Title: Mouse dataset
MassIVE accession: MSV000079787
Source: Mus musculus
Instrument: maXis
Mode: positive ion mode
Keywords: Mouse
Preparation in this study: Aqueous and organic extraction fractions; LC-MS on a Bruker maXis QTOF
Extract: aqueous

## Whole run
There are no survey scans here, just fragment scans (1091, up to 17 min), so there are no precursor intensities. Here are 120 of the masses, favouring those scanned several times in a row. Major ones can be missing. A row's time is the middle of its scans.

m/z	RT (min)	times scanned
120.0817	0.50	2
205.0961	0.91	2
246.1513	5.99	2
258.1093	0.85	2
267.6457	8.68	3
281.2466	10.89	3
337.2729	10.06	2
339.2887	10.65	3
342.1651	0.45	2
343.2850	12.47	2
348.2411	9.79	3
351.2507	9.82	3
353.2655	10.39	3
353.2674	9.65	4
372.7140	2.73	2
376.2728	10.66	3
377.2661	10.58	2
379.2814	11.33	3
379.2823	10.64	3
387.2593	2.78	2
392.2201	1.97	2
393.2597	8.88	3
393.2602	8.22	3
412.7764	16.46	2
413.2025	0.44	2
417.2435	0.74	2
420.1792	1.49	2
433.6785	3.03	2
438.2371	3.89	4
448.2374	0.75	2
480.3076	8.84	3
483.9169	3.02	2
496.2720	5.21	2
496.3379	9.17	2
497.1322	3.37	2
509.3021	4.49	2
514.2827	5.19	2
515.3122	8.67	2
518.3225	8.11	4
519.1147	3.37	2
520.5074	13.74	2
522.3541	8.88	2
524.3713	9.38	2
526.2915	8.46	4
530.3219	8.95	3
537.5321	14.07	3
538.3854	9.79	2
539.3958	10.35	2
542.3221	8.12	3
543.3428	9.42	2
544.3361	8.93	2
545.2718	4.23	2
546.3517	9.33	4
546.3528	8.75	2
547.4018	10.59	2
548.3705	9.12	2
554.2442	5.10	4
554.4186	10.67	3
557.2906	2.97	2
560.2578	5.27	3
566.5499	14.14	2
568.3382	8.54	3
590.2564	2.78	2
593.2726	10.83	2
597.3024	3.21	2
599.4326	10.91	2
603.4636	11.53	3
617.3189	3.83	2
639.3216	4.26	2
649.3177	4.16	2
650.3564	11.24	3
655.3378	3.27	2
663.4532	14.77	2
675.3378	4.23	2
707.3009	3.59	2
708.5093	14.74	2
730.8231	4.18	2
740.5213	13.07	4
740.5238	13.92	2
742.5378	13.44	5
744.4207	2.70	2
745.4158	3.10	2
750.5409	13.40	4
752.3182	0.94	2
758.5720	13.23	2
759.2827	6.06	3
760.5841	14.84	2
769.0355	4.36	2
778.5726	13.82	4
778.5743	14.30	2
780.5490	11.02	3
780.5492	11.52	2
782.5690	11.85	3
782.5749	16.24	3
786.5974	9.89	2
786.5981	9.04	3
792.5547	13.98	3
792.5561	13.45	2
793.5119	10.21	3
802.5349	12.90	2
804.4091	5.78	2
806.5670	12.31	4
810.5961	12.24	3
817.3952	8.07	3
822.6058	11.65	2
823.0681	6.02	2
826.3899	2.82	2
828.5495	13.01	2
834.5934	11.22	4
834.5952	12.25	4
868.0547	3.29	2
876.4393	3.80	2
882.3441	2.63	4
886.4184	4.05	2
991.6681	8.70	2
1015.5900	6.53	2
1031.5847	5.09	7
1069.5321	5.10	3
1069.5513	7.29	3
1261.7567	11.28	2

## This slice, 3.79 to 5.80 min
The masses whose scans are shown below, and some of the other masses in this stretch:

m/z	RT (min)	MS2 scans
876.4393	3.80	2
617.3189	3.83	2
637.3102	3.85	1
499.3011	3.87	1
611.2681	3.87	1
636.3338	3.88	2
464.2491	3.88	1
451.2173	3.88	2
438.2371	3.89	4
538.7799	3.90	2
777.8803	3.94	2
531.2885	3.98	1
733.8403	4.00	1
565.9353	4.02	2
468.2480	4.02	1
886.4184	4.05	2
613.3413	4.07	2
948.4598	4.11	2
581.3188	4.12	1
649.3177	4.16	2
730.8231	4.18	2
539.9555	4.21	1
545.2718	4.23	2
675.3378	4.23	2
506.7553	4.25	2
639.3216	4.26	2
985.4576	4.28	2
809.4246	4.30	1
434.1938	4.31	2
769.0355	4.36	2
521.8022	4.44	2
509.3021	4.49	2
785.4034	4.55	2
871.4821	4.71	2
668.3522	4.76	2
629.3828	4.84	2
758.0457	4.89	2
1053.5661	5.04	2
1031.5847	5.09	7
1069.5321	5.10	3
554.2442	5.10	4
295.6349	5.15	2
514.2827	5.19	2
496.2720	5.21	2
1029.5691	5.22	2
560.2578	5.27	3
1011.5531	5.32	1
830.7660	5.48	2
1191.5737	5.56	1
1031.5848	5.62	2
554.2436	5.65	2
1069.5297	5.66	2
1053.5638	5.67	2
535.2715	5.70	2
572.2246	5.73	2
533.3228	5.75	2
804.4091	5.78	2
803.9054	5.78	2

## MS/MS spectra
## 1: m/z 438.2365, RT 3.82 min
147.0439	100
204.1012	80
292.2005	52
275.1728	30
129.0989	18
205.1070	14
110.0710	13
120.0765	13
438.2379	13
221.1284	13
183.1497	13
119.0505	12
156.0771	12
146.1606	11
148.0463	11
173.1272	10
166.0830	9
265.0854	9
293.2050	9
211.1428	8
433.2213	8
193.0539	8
Likely Dicoumaroyl Spermidine, O=C(C=Cc1ccc(O)cc1)NCCCCNCCCNC(=O)C=Cc1ccc(O)cc1 (C25H31N3O4, [M+H]+).
Peaks:
  438.2379 C25H32N3O4+ precursor
  292.2005 C16H26N3O2+
  265.0854 C17H13O3+
  221.1284 C12H17N2O2+
  211.1428 C11H19N2O2+
  204.1012 C12H14NO2+
  173.1272 C8H17N2O2+
  156.0771 C6H10N3O2+
  147.0439 C9H7O2+ coumaroyl acylium
  120.0765 C3H10N3O2+
  110.0710 C5H8N3+
Possible structures for C25H31N3O4 [M+H]+ (probability):
  Dicoumaroyl Spermidine, O=C(C=Cc1ccc(O)cc1)NCCCCNCCCNC(=O)C=Cc1ccc(O)cc1 0.81
  something else 0.19

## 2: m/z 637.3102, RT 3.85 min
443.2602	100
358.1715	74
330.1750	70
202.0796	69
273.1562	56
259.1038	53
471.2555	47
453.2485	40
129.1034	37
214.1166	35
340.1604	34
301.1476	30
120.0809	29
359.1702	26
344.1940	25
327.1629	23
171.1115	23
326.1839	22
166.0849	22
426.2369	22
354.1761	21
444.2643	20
By mass alone: 120.0809 C8H10N+.

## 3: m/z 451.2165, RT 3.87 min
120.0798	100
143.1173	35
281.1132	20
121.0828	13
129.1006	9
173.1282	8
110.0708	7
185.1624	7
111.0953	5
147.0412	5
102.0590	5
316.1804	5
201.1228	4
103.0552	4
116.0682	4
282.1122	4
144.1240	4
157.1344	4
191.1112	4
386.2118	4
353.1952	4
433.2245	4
By mass alone: 120.0798 C8H10N+, 110.0708 C5H8N3+.

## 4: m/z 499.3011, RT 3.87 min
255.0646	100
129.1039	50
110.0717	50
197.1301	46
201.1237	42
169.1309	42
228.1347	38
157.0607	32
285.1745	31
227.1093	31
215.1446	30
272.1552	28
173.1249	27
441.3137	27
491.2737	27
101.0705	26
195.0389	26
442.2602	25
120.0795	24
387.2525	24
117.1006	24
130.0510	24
By mass alone: 120.0795 C8H10N+, 101.0705 C4H9N2O+.

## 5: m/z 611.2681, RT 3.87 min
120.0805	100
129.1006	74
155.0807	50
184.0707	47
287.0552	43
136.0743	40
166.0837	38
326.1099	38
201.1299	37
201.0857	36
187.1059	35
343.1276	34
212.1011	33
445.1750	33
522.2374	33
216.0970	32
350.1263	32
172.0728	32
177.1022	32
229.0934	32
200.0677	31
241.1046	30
By mass alone: 120.0805 C8H10N+.

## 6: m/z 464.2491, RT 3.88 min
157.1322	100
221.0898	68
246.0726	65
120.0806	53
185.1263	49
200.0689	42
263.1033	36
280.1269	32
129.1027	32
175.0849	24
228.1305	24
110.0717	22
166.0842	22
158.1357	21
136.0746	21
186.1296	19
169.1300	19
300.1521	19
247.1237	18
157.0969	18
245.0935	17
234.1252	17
Ion formula probably C22H34N5O6+.
Peaks:
  280.1269 C13H18N3O4+
  246.0726 C8H12N3O6+
  245.0935 C16H11N3+•
  234.1252 C14H18O3+•
  228.1305 C5H18N5O5+
  175.0849 C8H9N5+•
  166.0842 C7H10N4O+•
  157.1322 C8H17N2O+
  157.0969 C7H13N2O2+
  136.0746 C8H10NO+
  129.1027 C6H13N2O+
  120.0806 C8H10N+
  110.0717 C5H8N3+

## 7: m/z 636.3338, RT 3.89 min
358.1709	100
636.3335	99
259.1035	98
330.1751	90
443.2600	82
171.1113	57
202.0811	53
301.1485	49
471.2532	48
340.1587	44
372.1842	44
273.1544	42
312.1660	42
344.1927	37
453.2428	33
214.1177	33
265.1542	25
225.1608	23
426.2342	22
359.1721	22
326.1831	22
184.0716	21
Likely formula C29H45N7O9 ([M+H]+, ion C29H46N7O9+). Likely class: Polypeptides.
Peaks:
  636.3335 C29H46N7O9+ precursor
  471.2532 C20H35N6O7+
  453.2428 C20H33N6O6+
  426.2342 C19H32N5O6+
  358.1709 C14H24N5O6+
  344.1927 C14H26N5O5+
  273.1544 C11H21N4O4+
  265.1542 C14H21N2O3+
  259.1035 C9H15N4O5+
  214.1177 C9H16N3O3+
  202.0811 C7H12N3O4+
  184.0716 C7H10N3O3+
  171.1113 C8H15N2O2+

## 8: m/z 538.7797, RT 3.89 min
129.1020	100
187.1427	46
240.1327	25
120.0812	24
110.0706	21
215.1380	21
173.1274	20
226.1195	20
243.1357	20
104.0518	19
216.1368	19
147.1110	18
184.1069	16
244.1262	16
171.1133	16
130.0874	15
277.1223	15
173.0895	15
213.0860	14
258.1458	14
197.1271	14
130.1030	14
By mass alone: 129.1020 C6H13N2O+, 120.0812 C8H10N+, 110.0706 C5H8N3+.

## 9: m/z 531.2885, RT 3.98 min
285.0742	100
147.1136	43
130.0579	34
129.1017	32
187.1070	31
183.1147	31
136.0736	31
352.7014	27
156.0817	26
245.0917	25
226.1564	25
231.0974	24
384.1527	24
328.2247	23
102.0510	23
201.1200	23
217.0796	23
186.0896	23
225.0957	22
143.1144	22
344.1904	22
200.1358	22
Not annotated.

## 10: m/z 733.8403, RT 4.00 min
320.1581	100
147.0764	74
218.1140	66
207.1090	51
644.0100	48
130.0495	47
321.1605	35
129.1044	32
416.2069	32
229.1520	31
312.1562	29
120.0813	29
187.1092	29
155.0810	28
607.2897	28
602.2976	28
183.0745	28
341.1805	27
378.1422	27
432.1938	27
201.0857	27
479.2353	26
By mass alone: 130.0495 C5H8NO3+, 120.0813 C8H10N+.

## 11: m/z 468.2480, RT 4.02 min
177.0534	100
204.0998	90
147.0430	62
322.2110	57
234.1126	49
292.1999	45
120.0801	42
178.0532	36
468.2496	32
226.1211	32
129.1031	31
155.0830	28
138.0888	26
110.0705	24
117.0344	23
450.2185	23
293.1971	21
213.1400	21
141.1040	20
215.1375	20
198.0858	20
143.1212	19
Tentatively COc1cc(C=CC(=O)NCCCCNCCCNC(=O)C=Cc2ccc(O)cc2)ccc1O or a related isomer (C26H33N3O5, [M+H]+).

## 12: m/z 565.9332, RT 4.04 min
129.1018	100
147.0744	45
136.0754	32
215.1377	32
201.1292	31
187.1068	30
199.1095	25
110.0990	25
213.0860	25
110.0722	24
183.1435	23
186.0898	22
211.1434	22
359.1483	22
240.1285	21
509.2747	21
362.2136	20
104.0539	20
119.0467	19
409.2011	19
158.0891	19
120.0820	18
By mass alone: 136.0754 C8H10NO+.

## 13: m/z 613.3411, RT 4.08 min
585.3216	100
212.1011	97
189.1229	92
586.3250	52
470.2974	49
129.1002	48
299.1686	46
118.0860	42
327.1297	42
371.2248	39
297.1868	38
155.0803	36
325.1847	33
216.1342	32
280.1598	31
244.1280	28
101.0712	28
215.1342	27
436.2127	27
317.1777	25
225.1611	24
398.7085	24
By mass alone: 118.0860 C5H12NO2+, 101.0712 C4H9N2O+.

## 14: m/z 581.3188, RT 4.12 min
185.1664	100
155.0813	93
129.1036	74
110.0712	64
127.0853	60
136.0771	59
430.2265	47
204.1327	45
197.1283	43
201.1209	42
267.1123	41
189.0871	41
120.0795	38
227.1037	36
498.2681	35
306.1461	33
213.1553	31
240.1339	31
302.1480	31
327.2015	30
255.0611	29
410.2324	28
By mass alone: 120.0795 C8H10N+.

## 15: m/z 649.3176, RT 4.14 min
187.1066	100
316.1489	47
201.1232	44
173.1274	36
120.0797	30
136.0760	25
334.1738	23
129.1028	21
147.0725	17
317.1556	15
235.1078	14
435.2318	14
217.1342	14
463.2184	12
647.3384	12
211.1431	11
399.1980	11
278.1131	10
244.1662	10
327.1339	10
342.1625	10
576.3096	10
By mass alone: 136.0760 C8H10NO+, 120.0797 C8H10N+. Tentative formulas, best first: C29H49N2O14+, score 0.12.

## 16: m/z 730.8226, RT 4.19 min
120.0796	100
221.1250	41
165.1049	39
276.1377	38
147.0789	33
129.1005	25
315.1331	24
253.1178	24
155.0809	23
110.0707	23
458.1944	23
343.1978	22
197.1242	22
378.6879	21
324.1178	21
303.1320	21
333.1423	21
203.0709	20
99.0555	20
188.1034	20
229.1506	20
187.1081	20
By mass alone: 120.0796 C8H10N+, 110.0707 C5H8N3+, 99.0555 C4H7N2O+.

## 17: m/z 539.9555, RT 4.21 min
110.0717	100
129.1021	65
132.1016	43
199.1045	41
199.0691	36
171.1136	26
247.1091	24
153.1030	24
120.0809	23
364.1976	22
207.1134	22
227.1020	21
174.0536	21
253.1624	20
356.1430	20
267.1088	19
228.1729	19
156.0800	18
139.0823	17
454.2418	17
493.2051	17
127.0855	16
By mass alone: 156.0800 C11H10N+, 132.1016 C6H14NO2+, 129.1021 C6H13N2O+, 120.0809 C8H10N+.

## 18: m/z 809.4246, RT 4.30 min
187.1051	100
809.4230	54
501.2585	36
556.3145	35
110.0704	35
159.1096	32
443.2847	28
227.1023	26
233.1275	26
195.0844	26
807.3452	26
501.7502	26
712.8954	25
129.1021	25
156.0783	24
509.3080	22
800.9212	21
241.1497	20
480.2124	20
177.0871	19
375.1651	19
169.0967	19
By mass alone: 129.1021 C6H13N2O+, 110.0704 C5H8N3+.

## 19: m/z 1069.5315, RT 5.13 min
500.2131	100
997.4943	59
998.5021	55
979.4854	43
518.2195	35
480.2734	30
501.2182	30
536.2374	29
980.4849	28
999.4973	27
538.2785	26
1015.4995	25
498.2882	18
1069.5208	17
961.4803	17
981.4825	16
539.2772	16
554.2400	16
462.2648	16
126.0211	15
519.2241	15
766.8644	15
Losses from the precursor: 3 H2O to 1015.4995.

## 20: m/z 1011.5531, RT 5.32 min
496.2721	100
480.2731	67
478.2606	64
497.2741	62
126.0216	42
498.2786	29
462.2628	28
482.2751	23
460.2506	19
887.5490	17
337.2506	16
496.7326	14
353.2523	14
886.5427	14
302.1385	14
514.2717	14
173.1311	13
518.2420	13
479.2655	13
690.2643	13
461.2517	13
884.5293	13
By mass alone: 173.1311 C13H17+.

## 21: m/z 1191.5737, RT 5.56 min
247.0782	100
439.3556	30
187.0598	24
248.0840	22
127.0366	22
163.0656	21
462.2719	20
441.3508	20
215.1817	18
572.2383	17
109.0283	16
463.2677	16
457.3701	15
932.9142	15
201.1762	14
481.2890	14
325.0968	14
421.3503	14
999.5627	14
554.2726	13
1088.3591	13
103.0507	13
By mass alone: 109.0283 C6H5O2+.

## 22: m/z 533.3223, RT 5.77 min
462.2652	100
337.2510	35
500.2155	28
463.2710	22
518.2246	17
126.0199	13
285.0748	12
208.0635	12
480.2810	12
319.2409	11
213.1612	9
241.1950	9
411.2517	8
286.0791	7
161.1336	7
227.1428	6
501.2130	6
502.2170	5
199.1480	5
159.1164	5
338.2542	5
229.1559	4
Formula C26H45NO7S, ion [M+NH4]+. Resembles Taurocholic acid (C(CS(=O)(=O)O)N=C(O)CCC(C)C1CCC2C3C(O)CC4CC(O)CCC4(C)C3CC(O)C12C) but not peak for peak; possibly an isomer.
Peaks:
  462.2652 C26H40NO4S+
  241.1950 C18H25+
  227.1428 C16H19O+
  208.0635 C7H14NO4S+
  199.1480 C15H19+
  159.1164 C12H15+

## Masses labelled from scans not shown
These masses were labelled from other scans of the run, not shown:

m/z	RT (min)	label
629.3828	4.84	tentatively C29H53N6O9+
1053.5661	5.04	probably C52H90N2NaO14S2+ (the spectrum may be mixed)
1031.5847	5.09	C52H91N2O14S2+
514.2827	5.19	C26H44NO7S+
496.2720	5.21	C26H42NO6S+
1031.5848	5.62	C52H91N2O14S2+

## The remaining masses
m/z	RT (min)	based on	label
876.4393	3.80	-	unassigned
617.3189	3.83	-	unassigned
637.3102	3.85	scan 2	unassigned
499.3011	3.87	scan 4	unassigned
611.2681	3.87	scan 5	unassigned
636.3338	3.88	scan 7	probably C29H45N7O9 [M+H]+
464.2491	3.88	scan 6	tentatively C22H34N5O6+
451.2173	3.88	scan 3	unassigned
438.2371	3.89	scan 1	likely Dicoumaroyl Spermidine, C25H31N3O4 [M+H]+
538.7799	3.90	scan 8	unassigned
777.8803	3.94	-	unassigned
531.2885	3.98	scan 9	unassigned
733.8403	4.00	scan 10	unassigned
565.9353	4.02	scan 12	unassigned
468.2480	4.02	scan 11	tentatively COc1cc(C=CC(=O)NCCCCNCCCNC(=O)C=Cc2ccc(O)cc2)ccc1O or an isomer, C26H33N3O5 [M+H]+
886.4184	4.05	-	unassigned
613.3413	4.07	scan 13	unassigned
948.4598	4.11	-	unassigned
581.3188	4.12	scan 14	unassigned
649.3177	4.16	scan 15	unassigned
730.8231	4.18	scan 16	unassigned
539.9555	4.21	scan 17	unassigned
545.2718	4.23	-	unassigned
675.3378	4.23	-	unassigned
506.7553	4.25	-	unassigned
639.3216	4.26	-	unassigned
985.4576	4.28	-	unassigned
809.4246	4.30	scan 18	unassigned
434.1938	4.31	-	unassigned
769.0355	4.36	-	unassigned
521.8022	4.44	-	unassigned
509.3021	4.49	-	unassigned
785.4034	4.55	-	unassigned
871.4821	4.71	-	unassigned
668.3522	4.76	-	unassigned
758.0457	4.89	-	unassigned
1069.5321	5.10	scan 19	unassigned
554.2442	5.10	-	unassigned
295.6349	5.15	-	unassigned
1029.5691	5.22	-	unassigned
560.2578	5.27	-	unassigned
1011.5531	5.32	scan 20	unassigned
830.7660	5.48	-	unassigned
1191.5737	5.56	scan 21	unassigned
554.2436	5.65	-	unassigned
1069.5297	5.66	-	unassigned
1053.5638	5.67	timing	probably [2M+Na]+ of the molecule that gives 533.3228 (tentatively Taurocholic acid or an isomer)
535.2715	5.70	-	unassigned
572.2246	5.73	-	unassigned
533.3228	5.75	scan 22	tentatively Taurocholic acid or an isomer, C26H45NO7S [M+NH4]+
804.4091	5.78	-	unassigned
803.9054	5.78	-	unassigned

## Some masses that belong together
- At 5.75 min, 2 masses probably come from one molecule, tentatively Taurocholic acid or an isomer (C26H45NO7S): 533.3228 [M+NH4]+ and 1053.5638 [2M+Na]+.